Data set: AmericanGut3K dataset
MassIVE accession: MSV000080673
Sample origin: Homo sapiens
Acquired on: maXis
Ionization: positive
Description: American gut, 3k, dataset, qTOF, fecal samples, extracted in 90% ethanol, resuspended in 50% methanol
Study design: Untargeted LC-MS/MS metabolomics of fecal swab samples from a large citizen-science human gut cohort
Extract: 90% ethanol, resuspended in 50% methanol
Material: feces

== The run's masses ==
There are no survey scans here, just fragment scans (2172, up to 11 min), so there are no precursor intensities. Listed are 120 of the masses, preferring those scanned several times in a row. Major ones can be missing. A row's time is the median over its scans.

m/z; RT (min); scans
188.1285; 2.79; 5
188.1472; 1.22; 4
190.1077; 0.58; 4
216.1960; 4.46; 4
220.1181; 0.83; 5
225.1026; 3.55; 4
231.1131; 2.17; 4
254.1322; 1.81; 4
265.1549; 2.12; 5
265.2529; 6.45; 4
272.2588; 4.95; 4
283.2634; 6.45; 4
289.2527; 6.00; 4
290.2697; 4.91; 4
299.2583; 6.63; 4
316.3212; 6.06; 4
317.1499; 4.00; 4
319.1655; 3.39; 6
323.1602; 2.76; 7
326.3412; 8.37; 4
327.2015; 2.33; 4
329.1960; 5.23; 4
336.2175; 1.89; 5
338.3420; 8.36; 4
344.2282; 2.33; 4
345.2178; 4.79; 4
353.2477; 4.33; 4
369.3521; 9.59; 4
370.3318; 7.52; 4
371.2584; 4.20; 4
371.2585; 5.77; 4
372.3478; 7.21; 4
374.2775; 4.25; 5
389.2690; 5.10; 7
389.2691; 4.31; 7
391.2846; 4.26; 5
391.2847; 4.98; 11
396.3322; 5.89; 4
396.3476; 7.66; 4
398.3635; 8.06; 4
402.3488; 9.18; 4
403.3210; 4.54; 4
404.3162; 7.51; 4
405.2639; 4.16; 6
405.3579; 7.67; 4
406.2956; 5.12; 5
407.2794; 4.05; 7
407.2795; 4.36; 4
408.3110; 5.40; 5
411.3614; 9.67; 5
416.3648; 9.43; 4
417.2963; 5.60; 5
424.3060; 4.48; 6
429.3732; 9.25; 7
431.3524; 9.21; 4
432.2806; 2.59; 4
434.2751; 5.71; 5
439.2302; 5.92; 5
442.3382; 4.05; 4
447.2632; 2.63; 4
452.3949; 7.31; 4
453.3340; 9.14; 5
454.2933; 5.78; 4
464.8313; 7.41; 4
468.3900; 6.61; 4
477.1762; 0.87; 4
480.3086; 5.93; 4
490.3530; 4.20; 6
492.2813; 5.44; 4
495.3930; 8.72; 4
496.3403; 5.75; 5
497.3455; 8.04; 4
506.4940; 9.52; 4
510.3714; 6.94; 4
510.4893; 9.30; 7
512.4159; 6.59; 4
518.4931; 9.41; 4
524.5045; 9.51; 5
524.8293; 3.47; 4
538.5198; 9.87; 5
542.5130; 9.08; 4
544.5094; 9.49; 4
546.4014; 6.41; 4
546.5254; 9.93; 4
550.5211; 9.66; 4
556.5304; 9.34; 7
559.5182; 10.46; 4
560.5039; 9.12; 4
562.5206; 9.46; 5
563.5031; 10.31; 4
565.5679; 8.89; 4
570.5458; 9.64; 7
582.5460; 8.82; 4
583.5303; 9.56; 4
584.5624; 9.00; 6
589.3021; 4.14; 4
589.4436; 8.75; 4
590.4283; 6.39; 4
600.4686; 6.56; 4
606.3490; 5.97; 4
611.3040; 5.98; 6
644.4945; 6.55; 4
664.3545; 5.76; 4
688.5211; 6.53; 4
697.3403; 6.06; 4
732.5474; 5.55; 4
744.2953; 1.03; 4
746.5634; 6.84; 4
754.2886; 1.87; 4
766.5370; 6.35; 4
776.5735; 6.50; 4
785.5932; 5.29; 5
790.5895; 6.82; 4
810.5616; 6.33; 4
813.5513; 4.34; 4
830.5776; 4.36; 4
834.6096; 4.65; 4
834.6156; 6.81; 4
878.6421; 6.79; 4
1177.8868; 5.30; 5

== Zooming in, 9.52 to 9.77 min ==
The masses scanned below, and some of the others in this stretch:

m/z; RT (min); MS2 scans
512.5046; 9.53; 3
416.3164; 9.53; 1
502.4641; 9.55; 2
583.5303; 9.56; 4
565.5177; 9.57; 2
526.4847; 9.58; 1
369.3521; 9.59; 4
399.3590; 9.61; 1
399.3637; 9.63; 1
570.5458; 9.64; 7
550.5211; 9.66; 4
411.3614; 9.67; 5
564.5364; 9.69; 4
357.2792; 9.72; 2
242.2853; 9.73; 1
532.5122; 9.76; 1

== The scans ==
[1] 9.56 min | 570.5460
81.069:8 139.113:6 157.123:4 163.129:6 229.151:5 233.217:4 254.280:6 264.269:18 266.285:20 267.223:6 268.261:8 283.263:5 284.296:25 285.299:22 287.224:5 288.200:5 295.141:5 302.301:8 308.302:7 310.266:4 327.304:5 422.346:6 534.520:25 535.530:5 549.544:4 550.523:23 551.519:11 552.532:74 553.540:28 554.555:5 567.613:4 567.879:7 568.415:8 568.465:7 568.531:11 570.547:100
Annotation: Tentative composition C35H72NO4+.

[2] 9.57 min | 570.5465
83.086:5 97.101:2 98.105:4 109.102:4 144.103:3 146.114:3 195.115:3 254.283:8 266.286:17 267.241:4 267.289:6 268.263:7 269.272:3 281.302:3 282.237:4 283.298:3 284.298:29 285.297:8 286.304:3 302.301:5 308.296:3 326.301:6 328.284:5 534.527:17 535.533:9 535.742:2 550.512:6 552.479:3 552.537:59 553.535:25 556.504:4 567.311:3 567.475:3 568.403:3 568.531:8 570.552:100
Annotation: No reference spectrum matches. No confident formula. Losses from the precursor: H2O to 552.537. By mass alone: 83.086 C6H11+.

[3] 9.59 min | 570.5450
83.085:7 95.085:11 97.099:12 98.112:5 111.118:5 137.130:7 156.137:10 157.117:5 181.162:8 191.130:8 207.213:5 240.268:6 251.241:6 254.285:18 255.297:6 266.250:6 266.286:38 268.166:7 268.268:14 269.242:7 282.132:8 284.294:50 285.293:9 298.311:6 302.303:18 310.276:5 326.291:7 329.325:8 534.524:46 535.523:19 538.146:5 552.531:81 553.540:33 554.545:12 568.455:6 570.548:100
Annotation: The ion is C35H72NO4+. This scan alone may not settle the call.

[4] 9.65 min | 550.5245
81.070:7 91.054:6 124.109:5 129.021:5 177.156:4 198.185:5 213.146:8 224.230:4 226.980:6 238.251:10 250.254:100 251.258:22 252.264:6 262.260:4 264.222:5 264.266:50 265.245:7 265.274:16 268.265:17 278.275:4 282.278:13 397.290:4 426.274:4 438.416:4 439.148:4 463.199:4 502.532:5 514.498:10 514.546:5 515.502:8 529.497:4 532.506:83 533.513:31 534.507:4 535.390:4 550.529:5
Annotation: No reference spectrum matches. No confident formula. By mass alone: 91.054 C7H7+, 81.070 C6H9+.

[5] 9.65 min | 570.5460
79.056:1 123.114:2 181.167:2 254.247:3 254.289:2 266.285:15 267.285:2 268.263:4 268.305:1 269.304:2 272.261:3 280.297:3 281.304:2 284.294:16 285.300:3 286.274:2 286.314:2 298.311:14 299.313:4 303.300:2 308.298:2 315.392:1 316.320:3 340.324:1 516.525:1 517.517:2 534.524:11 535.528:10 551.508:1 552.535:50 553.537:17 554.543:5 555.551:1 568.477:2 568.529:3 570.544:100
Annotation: A weak lead: Cer 35:0;O3, C35H71NO4, [M+H]+. Confidence 0.50.
Assigned peaks:
254.247 C16H32NO+
266.285 C18H36N+
268.263 C17H34NO+
284.294 C18H38NO+
298.311 C19H40NO+
534.524 C35H68NO2+
552.535 C35H70NO3+
570.544 C35H72NO4+ precursor

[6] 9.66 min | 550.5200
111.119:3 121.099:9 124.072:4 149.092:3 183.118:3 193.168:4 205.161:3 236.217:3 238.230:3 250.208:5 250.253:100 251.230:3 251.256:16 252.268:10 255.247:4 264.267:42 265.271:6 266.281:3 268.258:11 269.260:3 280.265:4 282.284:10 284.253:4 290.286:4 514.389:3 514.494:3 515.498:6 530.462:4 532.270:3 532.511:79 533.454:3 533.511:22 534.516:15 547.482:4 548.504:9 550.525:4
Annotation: Likely formula C35H67NO3 ([M+H]+, ion C35H68NO3+).

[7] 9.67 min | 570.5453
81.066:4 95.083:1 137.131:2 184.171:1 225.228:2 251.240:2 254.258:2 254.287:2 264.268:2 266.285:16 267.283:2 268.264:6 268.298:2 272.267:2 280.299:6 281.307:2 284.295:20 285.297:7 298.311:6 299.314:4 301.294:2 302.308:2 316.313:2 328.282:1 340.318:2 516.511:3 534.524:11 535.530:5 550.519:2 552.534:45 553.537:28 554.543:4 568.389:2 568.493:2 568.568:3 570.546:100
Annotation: A weak lead: Cer 35:0;O3, C35H71NO4, [M+H]+. Confidence 0.50.
Assigned peaks:
264.268 C18H34N+
268.264 C17H34NO+
284.295 C18H38NO+
298.311 C19H40NO+
534.524 C35H68NO2+
552.534 C35H70NO3+
570.546 C35H72NO4+ precursor

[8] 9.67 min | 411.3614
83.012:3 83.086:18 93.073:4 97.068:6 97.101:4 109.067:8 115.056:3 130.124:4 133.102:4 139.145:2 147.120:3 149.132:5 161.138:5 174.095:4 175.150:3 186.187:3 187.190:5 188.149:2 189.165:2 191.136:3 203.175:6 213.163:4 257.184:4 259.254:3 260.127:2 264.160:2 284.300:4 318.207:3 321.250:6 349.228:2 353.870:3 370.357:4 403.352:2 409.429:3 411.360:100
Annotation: Tentative composition C29H47O+. This scan alone may not settle the call.

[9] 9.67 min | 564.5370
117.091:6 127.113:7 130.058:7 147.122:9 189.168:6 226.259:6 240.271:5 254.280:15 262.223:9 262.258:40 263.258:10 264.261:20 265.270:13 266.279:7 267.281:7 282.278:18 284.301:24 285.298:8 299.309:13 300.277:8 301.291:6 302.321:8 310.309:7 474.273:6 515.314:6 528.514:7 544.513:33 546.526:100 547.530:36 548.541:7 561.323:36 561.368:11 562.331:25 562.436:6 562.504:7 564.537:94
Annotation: Tentative composition C36H70NO3+.

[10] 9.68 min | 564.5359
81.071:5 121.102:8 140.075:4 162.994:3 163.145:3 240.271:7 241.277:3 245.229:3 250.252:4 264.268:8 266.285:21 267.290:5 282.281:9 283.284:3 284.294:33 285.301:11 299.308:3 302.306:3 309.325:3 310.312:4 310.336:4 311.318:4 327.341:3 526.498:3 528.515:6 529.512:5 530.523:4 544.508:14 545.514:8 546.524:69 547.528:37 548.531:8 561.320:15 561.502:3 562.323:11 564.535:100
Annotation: Likely formula C36H69NO3 ([M+H]+, ion C36H70NO3+).

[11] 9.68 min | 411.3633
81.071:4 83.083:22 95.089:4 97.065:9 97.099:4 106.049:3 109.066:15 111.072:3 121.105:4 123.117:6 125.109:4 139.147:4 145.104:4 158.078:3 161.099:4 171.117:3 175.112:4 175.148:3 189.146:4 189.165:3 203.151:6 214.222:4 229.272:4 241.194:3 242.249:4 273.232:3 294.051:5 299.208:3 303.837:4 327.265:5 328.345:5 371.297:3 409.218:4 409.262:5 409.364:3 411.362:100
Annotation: Tentative composition C29H47O+. This scan alone may not settle the call.

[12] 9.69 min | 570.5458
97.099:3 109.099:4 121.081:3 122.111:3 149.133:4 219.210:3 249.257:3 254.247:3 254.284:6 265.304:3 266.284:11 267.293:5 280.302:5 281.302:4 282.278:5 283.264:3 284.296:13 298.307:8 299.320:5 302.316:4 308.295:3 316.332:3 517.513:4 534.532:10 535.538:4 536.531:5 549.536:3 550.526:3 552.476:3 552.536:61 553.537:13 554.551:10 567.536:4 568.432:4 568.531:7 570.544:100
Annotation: Likely formula C35H71NO4 ([M+H]+, ion C35H72NO4+). Confidence 0.82. Likely class: Sphingolipids.
Assigned peaks:
149.133 C11H17+
249.257 C18H33+
254.247 C16H32NO+
254.284 C17H36N+
266.284 C18H36N+
283.264 C18H35O2+
308.295 C20H38NO+
552.536 C35H70NO3+
570.544 C35H72NO4+ precursor

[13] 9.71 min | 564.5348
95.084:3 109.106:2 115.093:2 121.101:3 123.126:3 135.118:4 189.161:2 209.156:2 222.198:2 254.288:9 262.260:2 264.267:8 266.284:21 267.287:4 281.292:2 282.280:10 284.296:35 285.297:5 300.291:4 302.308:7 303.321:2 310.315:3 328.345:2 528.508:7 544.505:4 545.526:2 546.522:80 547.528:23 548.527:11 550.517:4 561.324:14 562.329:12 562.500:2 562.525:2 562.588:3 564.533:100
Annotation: The ion is C36H70NO3+. This scan alone may not settle the call.

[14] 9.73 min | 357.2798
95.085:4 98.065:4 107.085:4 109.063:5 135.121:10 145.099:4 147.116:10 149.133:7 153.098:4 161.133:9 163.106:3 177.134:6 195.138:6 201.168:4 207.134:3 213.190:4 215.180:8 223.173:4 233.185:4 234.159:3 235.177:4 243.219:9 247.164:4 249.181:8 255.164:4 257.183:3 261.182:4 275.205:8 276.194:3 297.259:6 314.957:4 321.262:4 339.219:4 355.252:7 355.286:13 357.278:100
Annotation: The ion is C24H37O2+. This scan alone may not settle the call.

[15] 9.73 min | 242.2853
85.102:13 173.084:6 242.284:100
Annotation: Tentative composition C16H36N+. This scan alone may not settle the call. Confidence 0.75.
Assigned peaks:
85.102 C6H13+
242.284 C16H36N+ precursor

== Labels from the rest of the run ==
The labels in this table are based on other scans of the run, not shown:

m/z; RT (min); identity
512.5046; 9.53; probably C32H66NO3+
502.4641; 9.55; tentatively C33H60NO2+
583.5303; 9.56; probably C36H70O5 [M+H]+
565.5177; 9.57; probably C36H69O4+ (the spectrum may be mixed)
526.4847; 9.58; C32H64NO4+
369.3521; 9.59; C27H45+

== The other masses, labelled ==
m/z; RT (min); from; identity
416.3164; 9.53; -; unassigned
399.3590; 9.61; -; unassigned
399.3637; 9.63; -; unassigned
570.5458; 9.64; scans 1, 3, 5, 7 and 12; tentatively Cer 35:0;O3, C35H71NO4 [M+H]+
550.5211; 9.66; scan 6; probably C35H67NO3 [M+H]+
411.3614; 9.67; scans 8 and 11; tentatively C29H47O+
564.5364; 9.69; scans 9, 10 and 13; probably C36H69NO3 [M+H]+
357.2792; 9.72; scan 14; probably C24H37O2+
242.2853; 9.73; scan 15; tentatively C16H36N+
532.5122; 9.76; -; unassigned